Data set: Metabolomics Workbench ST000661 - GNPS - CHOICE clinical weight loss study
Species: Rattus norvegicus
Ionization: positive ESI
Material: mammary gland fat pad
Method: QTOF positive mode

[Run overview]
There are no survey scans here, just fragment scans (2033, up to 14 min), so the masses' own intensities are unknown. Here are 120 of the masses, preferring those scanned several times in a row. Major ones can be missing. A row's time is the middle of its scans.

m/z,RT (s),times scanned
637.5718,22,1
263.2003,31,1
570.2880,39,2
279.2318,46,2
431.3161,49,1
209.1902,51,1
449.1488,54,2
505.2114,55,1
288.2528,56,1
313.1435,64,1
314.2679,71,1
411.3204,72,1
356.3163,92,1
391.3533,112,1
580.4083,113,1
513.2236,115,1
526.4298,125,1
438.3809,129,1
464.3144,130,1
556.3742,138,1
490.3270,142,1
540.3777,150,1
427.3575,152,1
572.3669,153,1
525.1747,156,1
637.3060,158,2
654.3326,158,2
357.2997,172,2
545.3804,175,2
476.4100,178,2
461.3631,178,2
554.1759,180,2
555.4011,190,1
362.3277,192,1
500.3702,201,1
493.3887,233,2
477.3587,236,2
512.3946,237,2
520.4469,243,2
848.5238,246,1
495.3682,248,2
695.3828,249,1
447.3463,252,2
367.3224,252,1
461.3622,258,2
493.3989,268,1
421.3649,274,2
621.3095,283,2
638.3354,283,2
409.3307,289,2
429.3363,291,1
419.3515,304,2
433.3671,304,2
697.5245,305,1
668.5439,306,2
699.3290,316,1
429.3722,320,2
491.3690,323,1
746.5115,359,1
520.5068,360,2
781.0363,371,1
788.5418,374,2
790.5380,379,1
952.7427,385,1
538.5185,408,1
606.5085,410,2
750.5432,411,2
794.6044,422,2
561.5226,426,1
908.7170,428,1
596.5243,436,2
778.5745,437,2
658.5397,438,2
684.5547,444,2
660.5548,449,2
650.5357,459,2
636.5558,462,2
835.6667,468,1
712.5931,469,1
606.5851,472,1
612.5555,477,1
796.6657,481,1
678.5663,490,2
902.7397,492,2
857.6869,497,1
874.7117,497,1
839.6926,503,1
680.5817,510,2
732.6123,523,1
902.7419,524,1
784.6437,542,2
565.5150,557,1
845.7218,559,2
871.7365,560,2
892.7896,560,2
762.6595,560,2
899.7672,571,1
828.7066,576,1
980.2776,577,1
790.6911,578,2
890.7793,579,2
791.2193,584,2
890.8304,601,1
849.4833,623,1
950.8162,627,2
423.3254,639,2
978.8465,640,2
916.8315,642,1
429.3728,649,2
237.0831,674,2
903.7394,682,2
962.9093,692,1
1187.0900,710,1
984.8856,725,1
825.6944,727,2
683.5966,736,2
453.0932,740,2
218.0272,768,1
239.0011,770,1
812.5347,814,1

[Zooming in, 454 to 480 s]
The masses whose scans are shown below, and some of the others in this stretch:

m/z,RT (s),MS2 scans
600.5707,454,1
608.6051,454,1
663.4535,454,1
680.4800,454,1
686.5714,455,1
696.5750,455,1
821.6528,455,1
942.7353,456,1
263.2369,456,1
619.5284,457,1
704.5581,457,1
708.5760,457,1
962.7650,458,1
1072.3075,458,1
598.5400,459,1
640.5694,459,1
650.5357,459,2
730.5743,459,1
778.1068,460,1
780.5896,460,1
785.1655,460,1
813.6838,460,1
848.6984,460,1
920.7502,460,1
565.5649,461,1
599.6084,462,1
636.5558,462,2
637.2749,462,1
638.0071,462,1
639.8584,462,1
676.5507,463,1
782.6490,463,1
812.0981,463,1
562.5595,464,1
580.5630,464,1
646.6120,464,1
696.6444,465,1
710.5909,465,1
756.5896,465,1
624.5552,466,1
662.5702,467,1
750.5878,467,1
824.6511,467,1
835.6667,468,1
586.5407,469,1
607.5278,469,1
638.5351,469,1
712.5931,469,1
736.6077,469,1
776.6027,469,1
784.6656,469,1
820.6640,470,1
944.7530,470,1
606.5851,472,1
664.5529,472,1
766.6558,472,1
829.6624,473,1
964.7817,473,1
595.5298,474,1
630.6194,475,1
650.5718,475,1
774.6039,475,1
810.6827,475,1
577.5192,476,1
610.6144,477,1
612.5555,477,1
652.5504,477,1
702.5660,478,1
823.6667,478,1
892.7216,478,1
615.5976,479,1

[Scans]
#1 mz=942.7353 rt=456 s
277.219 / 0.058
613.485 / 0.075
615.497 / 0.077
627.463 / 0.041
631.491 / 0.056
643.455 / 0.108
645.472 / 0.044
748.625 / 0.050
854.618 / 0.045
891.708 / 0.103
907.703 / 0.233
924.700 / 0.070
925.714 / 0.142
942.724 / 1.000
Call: Precursor loses NH3 to 925.714, H2O + NH3 to 907.703.

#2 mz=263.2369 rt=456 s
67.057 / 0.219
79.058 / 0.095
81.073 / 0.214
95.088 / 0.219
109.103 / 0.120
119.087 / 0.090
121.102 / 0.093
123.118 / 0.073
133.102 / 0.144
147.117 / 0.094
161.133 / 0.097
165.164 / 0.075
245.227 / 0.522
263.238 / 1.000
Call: Precursor loses H2O to 245.227. Low-mass fragments fit 165.164 C12H21+, 161.133 C12H17+, 147.117 C11H15+, 133.102 C10H13+, 121.102 C9H13+.

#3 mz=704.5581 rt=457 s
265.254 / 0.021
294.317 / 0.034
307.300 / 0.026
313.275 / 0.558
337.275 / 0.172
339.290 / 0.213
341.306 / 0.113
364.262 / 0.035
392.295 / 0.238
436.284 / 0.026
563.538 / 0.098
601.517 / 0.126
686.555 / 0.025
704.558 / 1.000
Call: Ion C39H79NO7P+, likely [M+H]+ of C39H78NO7P; structure open. Confidence 0.99.
Assigned peaks:
  704.558 C39H79NO7P+ precursor
  601.517 C39H69O4+
  563.538 C37H71O3+
  436.284 C21H43NO6P+
  392.295 C20H43NO4P+
  364.262 C18H39NO4P+
  341.306 C21H41O3+
  339.290 C21H39O3+
  337.275 C21H37O3+
  313.275 C19H37O3+
  307.300 C21H39O+
  294.317 C20H40N+

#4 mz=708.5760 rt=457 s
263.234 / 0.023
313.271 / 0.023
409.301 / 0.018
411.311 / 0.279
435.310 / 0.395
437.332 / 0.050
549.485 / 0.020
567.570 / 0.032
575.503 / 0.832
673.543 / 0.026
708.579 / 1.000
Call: Ion C42H78NO7+, likely [M+NH4]+ of C42H74O7; structure open. Confidence 0.95. Class: Glycerolipids.
Assigned peaks:
  708.579 C42H78NO7+ precursor
  575.503 C37H67O4+
  435.310 C26H43O5+
  411.311 C24H43O5+

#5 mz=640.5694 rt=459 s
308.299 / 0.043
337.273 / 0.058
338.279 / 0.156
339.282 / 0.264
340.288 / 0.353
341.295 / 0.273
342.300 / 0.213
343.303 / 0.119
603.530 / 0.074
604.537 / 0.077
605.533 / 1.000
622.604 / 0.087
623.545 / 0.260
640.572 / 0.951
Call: Precursor loses NH3 to 623.545, H2O + NH3 to 605.533.

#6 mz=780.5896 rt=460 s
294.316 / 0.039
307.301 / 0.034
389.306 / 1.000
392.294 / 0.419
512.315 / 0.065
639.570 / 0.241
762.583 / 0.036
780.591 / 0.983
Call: A weak lead: PE O-40:5, C45H82NO7P, [M+H]+. Confidence 0.52.
Assigned peaks:
  780.591 C45H83NO7P+ precursor
  639.570 C43H75O3+
  512.315 C27H47NO6P+
  389.306 C25H41O3+

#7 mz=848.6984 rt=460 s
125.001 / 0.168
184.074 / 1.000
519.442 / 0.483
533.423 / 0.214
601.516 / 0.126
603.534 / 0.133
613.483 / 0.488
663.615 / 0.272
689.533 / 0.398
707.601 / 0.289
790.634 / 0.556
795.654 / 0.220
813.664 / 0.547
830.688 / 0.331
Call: Precursor loses H2O to 830.688, H2O + NH3 to 813.664.

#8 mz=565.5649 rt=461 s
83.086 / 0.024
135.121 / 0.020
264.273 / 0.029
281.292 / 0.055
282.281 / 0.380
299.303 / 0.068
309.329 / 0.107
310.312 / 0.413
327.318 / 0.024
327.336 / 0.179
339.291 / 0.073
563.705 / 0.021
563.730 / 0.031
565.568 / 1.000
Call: Tentative composition C36H73N2O2+. The call may need more than this one scan. Confidence 0.83.
Assigned peaks:
  565.568 C36H73N2O2+ precursor
  310.312 C20H40NO+
  309.329 C20H41N2+
  282.281 C18H36NO+
  83.086 C6H11+
Structure candidates for C36H72N2O2 [M+H]+, most likely first:
  N-[2-(hexadecanoylamino)ethyl]octadecanamide, CCCCCCCCCCCCCCCCCC(=O)NCCNC(=O)CCCCCCCCCCCCCCC (11%)
  CCCCCCCCCCCCCCCC(=O)NCCN(CC)C(=O)CCCCCCCCCCCCCCC (in silico) (5%)
  something else (84%)

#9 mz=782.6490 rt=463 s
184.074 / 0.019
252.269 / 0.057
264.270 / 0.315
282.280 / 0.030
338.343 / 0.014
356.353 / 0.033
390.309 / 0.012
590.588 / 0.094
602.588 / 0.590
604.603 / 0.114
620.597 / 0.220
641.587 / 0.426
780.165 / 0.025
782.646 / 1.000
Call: Fragments are those of a hexosylceramide. Mass fits HexCer 18:1;O2/22:1, C46H87NO8, as [M+H]+.
Assigned peaks:
  782.646 C46H88NO8+ precursor
  641.587 C43H77O3+
  620.597 C40H78NO3+
  604.603 C40H78NO2+
  602.588 C40H76NO2+
  590.588 C39H76NO2+
  356.353 C22H46NO2+
  282.280 C18H36NO+
  264.270 C18H34N+
  252.269 C17H34N+

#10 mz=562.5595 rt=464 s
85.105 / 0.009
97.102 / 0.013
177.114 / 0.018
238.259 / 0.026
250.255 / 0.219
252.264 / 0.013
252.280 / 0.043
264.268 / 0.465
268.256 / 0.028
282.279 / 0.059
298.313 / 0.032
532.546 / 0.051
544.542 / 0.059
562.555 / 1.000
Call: A weak lead: Cer 37:1;O2, C37H73NO3, [M+H-H2O]+. Confidence 0.52.
Assigned peaks:
  562.555 C37H72NO2+ precursor
  532.546 C36H70NO+ (loss of CH2O)
  298.313 C19H40NO+
  282.279 C18H36NO+
  264.268 C18H34N+
  250.255 C17H32N+

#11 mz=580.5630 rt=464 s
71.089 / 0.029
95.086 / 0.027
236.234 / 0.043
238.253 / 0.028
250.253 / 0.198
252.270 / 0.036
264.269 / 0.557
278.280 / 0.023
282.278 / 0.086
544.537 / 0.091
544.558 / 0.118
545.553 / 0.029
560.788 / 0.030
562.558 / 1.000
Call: Lipid: Cer 37:1;O2 (C37H73NO3, [M+H]+).
Assigned peaks:
  562.558 C37H72NO2+ (loss of H2O)
  282.278 C18H36NO+
  264.269 C18H34N+
  250.253 C17H32N+

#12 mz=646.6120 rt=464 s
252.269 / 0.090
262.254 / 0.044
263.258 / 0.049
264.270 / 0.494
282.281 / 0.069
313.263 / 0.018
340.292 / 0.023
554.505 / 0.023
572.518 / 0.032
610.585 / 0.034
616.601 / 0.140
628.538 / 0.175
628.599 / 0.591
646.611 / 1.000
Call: Lipid: Cer 18:1;O2/24:2 (C42H79NO3, [M+H]+).
Assigned peaks:
  646.611 C42H80NO3+ precursor
  616.601 C41H78NO2+ (loss of CH2O)
  282.281 C18H36NO+
  264.270 C18H34N+
  262.254 C18H32N+
  252.269 C17H34N+

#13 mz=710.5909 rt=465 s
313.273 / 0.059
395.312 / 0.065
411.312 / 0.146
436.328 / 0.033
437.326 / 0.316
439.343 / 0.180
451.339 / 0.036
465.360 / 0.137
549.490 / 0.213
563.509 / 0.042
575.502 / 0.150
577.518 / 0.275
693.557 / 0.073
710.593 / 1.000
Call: Tentative composition C42H80NO7+.
Assigned peaks:
  710.593 C42H80NO7+ precursor
  577.518 C37H69O4+
  575.502 C37H67O4+
  563.509 C39H65NO+•
  549.490 C35H65O4+
  465.360 C28H49O5+
  439.343 C26H47O5+
  437.326 C26H45O5+
  436.328 C22H46NO7+
  411.312 C24H43O5+
  313.273 C19H37O3+

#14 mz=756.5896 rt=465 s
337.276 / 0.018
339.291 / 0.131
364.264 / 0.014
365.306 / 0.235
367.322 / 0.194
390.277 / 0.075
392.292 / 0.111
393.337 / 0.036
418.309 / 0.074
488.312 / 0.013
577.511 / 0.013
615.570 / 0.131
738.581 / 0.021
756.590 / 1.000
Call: Ion C43H83NO7P+, likely [M+H]+ of C43H82NO7P; structure open. Confidence 0.97.
Assigned peaks:
  756.590 C43H83NO7P+ precursor
  738.581 C43H81NO6P+ (loss of H2O)
  615.570 C41H75O3+
  488.312 C25H47NO6P+
  418.309 C22H45NO4P+
  393.337 C25H45O3+
  392.292 C20H43NO4P+
  390.277 C20H41NO4P+
  367.322 C23H43O3+
  365.306 C23H41O3+
  339.291 C21H39O3+
  337.276 C21H37O3+

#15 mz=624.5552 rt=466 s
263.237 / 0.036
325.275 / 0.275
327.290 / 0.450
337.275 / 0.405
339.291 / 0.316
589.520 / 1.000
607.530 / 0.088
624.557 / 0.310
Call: Level 3: DG 35:2 | C38H70O5 | [M+NH4]+.
Assigned peaks:
  624.557 C38H74NO5+ precursor
  607.530 C38H71O5+ (loss of NH3)
  589.520 C38H69O4+ (loss of H2O + NH3)
  339.291 C21H39O3+
  337.275 C21H37O3+
  327.290 C20H39O3+
  325.275 C20H37O3+

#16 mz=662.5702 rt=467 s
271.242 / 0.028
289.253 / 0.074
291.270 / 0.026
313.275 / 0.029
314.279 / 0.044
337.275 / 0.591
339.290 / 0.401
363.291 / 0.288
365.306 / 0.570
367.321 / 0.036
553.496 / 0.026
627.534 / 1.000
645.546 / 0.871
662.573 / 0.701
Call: [M+NH4]+ of DG 38:4, C41H72O5 (rule-based lipid annotation).
Assigned peaks:
  662.573 C41H76NO5+ precursor
  645.546 C41H73O5+ (loss of NH3)
  627.534 C41H71O4+ (loss of H2O + NH3)
  365.306 C23H41O3+
  363.291 C23H39O3+
  339.290 C21H39O3+
  337.275 C21H37O3+
  289.253 C20H33O+

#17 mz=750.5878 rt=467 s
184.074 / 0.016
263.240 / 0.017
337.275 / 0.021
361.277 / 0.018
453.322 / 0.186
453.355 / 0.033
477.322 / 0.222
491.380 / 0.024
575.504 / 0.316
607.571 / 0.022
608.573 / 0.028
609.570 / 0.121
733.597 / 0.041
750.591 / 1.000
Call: Tentative composition C44H80NO8+. Confidence 0.54.
Assigned peaks:
  750.591 C44H80NO8+ precursor
  575.504 C37H67O4+
  477.322 C28H45O6+
  453.322 C26H45O6+
  337.275 C21H37O3+

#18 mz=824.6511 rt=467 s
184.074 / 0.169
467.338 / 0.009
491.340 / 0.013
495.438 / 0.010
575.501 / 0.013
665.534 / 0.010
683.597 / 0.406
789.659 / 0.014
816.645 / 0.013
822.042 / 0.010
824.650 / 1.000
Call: Ion C48H91NO7P+, likely [M+H]+ of C48H90NO7P; structure open. Confidence 0.78.
Assigned peaks:
  824.650 C48H91NO7P+ precursor
  683.597 C45H79O4+
  184.074 C5H15NO4P+

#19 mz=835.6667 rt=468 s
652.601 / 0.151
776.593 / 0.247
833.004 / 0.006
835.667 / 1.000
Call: [M+Na]+ of SM 42:2;O2, C47H93N2O6P. Confidence 0.99.
Assigned peaks:
  835.667 C47H93N2NaO6P+ precursor
  776.593 C44H84NNaO6P+ (loss of C3H9N)

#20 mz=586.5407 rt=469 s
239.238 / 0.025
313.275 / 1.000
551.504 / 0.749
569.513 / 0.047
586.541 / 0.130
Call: [M+NH4]+ of DG 16:0_16:0, C35H68O5 (rule-based lipid annotation).
Assigned peaks:
  586.541 C35H72NO5+ precursor
  569.513 C35H69O5+ (loss of NH3)
  551.504 C35H67O4+ (loss of H2O + NH3)
  313.275 C19H37O3+

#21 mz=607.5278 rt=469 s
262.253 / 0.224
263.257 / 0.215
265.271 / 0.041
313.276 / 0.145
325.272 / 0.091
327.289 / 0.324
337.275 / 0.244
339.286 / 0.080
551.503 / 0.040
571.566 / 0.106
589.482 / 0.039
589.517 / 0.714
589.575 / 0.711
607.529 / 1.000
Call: Elutes with scan 15, and the two masses fit one molecule, C38H70O5, as [M+NH4]+ there and [M+H]+ here. That would make the ion C38H71O5+.

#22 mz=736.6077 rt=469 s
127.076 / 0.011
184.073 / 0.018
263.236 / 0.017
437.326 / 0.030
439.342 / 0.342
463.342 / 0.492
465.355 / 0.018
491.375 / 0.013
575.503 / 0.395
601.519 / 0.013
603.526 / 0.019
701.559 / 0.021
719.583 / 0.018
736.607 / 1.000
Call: Tentative composition C44H82NO7+. Confidence 0.61.
Assigned peaks:
  736.607 C44H82NO7+ precursor
  575.503 C37H67O4+
  463.342 C28H47O5+
  439.342 C26H47O5+
  437.326 C26H45O5+
Structure candidates for C44H78O7 [M+NH4]+, most likely first:
  CCC=CCCCCOC(CCCCC(=O)OCC(CO)COC(=O)CCCCCCCC=CCC=CCCCCC)OCCCCC=CCC (15%)
  CCCCCC=CCC=CCCCCCCCC(=O)OCC(CO)COC(=O)CCC(OCCC=CCCCCC)OCCC=CCCCCC (13%)
  something else (72%)

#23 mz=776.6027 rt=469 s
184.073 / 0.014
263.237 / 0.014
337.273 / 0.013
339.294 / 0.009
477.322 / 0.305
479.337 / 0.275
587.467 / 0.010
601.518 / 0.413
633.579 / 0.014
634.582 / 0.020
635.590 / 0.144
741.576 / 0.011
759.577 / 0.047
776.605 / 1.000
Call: Tentative composition C46H82NO8+. Confidence 0.57.
Assigned peaks:
  776.605 C46H82NO8+ precursor
  759.577 C46H79O8+ (loss of NH3)
  634.582 C40H76NO4+
  601.518 C39H69O4+
  479.337 C28H47O6+
  477.322 C28H45O6+

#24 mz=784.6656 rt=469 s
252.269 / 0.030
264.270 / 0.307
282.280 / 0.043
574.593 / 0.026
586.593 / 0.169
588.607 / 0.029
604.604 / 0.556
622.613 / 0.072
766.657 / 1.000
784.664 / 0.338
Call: HexCer 18:1;O2/22:0, C46H89NO8, [M+H]+; hexosylceramide by its class-specific fragments.
Assigned peaks:
  784.664 C46H90NO8+ precursor
  766.657 C46H88NO7+ (loss of H2O)
  622.613 C40H80NO3+
  604.604 C40H78NO2+
  586.593 C40H76NO+
  282.280 C18H36NO+
  264.270 C18H34N+

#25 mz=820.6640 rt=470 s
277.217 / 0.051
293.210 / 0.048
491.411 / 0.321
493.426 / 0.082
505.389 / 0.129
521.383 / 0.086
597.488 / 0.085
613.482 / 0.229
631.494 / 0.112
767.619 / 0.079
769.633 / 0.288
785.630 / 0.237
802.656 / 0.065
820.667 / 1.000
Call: Tentative composition C49H90NO8+. Confidence 0.51.
Assigned peaks:
  820.667 C49H90NO8+ precursor
  802.656 C49H88NO7+ (loss of H2O)
  785.630 C49H85O7+ (loss of H2O + NH3)
  767.619 C49H83O6+ (loss of 2 H2O + NH3)
  631.494 C39H67O6+
  521.383 C31H53O6+
  505.389 C31H53O5+
  493.426 C31H57O4+
  491.411 C31H55O4+
  293.210 C18H29O3+
  277.217 C18H29O2+

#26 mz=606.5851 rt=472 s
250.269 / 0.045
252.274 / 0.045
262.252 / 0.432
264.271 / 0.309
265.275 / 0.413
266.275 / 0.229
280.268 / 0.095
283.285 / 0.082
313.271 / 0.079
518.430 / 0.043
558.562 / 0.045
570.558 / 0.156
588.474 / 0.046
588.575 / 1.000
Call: Tentative composition C39H76NO3+. A better scan would help confirm this. Confidence 0.65.
Assigned peaks:
  588.575 C39H74NO2+ (loss of H2O)
  558.562 C38H72NO+ (loss of CH4O2)
  264.271 C18H34N+

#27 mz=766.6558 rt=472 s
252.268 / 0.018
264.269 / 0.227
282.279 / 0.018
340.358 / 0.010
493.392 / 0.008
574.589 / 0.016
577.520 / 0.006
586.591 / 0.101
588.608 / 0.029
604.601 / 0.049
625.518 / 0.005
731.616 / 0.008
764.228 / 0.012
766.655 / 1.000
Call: Appears at about the same time as scan 24, and the two masses fit one molecule, C46H89NO8, as [M+H]+ there and [M+H-H2O]+ here. The ion is then C46H88NO7+.
Assigned peaks:
  766.655 C46H88NO7+ precursor
  604.601 C40H78NO2+
  588.608 C40H78NO+
  586.591 C40H76NO+
  340.358 C22H46NO+
  282.279 C18H36NO+
  264.269 C18H34N+
  252.268 C17H34N+

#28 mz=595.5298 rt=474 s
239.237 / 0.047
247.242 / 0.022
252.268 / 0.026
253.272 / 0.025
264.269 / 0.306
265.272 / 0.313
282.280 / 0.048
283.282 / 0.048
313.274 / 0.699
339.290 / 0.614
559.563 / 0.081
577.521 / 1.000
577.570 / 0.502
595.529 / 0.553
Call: Ion C37H71O5+, likely [M+H]+ of C37H70O5; structure open. Confidence 0.96.
Assigned peaks:
  595.529 C37H71O5+ precursor
  577.521 C37H69O4+ (loss of H2O)
  339.290 C21H39O3+
  313.274 C19H37O3+
  239.237 C16H31O+

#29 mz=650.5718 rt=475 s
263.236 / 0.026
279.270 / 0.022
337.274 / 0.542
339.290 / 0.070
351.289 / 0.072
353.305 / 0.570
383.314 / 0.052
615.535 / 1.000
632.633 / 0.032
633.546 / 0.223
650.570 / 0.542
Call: Lipid: DG 18:2_19:1 (C40H72O5, [M+NH4]+). Double-bond positions are not determined.
Assigned peaks:
  650.570 C40H76NO5+ precursor
  633.546 C40H73O5+ (loss of NH3)
  615.535 C40H71O4+ (loss of H2O + NH3)
  383.314 C23H43O4+
  353.305 C22H41O3+
  351.289 C22H39O3+
  339.290 C21H39O3+
  337.274 C21H37O3+

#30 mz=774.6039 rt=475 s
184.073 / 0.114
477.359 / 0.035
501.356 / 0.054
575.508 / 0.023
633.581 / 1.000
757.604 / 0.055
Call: Level 4: C43H85NO8P+.
Assigned peaks:
  633.581 C41H77O4+
  501.356 C24H54O8P+
  184.073 C5H15NO4P+

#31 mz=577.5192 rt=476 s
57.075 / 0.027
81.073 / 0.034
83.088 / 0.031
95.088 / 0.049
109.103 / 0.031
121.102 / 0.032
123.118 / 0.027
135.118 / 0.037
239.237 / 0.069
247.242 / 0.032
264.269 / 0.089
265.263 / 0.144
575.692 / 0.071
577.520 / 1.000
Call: Composition C37H69O4+; not identified further.

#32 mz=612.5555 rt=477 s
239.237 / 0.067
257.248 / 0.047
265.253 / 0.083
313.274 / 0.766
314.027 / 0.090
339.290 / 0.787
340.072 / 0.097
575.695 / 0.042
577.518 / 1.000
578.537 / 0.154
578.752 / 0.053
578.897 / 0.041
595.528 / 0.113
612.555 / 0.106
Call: Appears at about the same time as scan 28, and the two masses fit one molecule, C37H70O5, as [M+H]+ there and [M+NH4]+ here. Fragments are those of a diacylglycerol. Mass fits DG 16:0_18:1, C37H70O5, as [M+NH4]+.
Assigned peaks:
  612.555 C37H74NO5+ precursor
  595.528 C37H71O5+ (loss of NH3)
  577.518 C37H69O4+ (loss of H2O + NH3)
  339.290 C21H39O3+
  313.274 C19H37O3+
  265.253 C18H33O+
  257.248 C16H33O2+
  239.237 C16H31O+

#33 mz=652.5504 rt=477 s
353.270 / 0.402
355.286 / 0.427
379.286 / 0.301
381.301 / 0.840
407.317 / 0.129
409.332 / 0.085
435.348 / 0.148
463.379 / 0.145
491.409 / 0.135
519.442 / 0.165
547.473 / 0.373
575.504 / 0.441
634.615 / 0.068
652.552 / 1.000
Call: Level 3: TG 36:2 | C39H70O6 | [M+NH4]+.
Assigned peaks:
  652.552 C39H74NO6+ precursor
  575.504 C37H67O4+ (loss of C2H7NO2)
  547.473 C35H63O4+
  519.442 C33H59O4+
  491.409 C31H55O4+
  463.379 C29H51O4+
  435.348 C27H47O4+
  409.332 C25H45O4+
  407.317 C25H43O4+
  381.301 C23H41O4+
  379.286 C23H39O4+
  355.286 C21H39O4+
  353.270 C21H37O4+

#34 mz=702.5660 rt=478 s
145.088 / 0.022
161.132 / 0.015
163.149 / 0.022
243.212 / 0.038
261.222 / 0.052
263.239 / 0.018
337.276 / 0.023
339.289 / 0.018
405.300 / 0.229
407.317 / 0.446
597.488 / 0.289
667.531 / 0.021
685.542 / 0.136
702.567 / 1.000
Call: Ion C43H76NO6+, likely [M+NH4]+ of C43H72O6; structure open. Confidence 0.97.
Assigned peaks:
  702.567 C43H76NO6+ precursor
  685.542 C43H73O6+ (loss of NH3)
  667.531 C43H71O5+ (loss of H2O + NH3)
  597.488 C39H65O4+
  407.317 C25H43O4+
  405.300 C25H41O4+
  339.289 C21H39O3+
  337.276 C21H37O3+
  263.239 C18H31O+
  261.222 C18H29O+
  243.212 C18H27+
  163.149 C12H19+

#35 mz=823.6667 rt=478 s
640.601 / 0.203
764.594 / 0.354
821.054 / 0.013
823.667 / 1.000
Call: Ion C46H93N2NaO6P+, likely [M+Na]+ of C46H93N2O6P; structure open. Confidence 0.99.
Assigned peaks:
  823.667 C46H93N2NaO6P+ precursor
  764.594 C43H84NNaO6P+ (loss of C3H9N)

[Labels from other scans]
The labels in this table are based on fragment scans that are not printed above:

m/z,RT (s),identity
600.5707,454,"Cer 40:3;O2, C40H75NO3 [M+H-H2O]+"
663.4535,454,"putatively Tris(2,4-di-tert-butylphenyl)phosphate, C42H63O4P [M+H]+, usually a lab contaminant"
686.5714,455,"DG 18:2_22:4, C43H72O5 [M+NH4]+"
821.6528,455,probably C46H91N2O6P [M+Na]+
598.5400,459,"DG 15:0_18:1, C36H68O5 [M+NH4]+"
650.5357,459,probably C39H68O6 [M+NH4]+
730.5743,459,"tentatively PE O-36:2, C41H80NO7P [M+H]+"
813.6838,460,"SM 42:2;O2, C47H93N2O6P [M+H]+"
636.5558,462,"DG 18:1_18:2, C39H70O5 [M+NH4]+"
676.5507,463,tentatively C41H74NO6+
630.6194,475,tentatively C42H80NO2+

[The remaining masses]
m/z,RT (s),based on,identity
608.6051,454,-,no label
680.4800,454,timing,"probably [M+NH4]+ of the molecule that gives 663.4535 (putatively Tris(2,4-di-tert-butylphenyl)phosphate), usually a lab contaminant"
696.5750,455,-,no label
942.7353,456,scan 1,no label
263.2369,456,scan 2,no label
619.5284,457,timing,probably [M+H]+ of the molecule that gives 636.5558 (DG 18:1_18:2)
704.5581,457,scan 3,probably C39H78NO7P [M+H]+
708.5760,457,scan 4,probably C42H74O7 [M+NH4]+
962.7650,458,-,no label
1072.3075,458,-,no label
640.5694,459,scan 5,no label
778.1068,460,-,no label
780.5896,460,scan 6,"tentatively PE O-40:5, C45H82NO7P [M+H]+"
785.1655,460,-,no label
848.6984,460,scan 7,no label
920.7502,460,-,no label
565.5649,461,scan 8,tentatively C36H73N2O2+
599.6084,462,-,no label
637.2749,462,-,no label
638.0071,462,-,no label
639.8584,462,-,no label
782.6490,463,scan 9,"HexCer 18:1;O2/22:1, C46H87NO8 [M+H]+"
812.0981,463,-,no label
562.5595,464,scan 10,"tentatively Cer 37:1;O2, C37H73NO3 [M+H-H2O]+"
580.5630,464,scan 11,"Cer 37:1;O2, C37H73NO3 [M+H]+"
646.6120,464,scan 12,"Cer 18:1;O2/24:2, C42H79NO3 [M+H]+"
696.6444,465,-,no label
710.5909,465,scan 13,tentatively C42H80NO7+
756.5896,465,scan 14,probably C43H82NO7P [M+H]+
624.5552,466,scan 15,"DG 35:2, C38H70O5 [M+NH4]+"
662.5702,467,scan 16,"DG 38:4, C41H72O5 [M+NH4]+"
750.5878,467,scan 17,tentatively C44H80NO8+
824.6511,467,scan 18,probably C48H90NO7P [M+H]+
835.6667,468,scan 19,"SM 42:2;O2, C47H93N2O6P [M+Na]+"
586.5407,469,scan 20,"DG 16:0_16:0, C35H68O5 [M+NH4]+"
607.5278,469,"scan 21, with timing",probably [M+H]+ of the molecule that gives 624.5552 (DG 35:2)
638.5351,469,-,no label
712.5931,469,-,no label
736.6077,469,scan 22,tentatively C44H82NO7+
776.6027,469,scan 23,tentatively C46H82NO8+
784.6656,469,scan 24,"HexCer 18:1;O2/22:0, C46H89NO8 [M+H]+"
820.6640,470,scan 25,tentatively C49H90NO8+
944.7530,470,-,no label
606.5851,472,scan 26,tentatively C39H76NO3+
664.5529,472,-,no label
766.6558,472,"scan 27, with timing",probably [M+H-H2O]+ of the molecule that gives 784.6656 (HexCer 18:1;O2/22:0)
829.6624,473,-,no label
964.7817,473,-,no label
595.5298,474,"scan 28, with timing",probably [M+H]+ of the molecule that gives 612.5555 (DG 16:0_18:1)
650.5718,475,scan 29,"DG 18:2_19:1, C40H72O5 [M+NH4]+"
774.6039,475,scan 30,C43H85NO8P+
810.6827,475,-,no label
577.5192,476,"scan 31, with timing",probably [M+H-H2O]+ of the molecule that gives 612.5555 (DG 16:0_18:1)
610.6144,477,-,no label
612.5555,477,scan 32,"DG 16:0_18:1, C37H70O5 [M+NH4]+"
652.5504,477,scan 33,"TG 36:2, C39H70O6 [M+NH4]+"
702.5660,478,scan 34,probably C43H72O6 [M+NH4]+
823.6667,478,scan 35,probably C46H93N2O6P [M+Na]+
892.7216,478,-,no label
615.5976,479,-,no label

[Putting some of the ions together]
- At 454 s, 2 masses probably come from one molecule, putatively Tris(2,4-di-tert-butylphenyl)phosphate (C42H63O4P), usually a lab contaminant: 663.4535 [M+H]+ and 680.4800 [M+NH4]+.
- At 462 s, 2 masses probably come from one molecule, DG 18:1_18:2 (C39H70O5): 636.5558 [M+NH4]+ and 619.5284 [M+H]+.
- At 466 s, 2 masses probably come from one molecule, DG 35:2 (C38H70O5): 624.5552 [M+NH4]+ and 607.5278 [M+H]+.
- At 469 s, 2 masses probably come from one molecule, HexCer 18:1;O2/22:0 (C46H89NO8): 784.6656 [M+H]+ and 766.6558 [M+H-H2O]+.
- At 477 s, 3 masses probably come from one molecule, DG 16:0_18:1 (C37H70O5): 612.5555 [M+NH4]+, 595.5298 [M+H]+ and 577.5192 [M+H-H2O]+.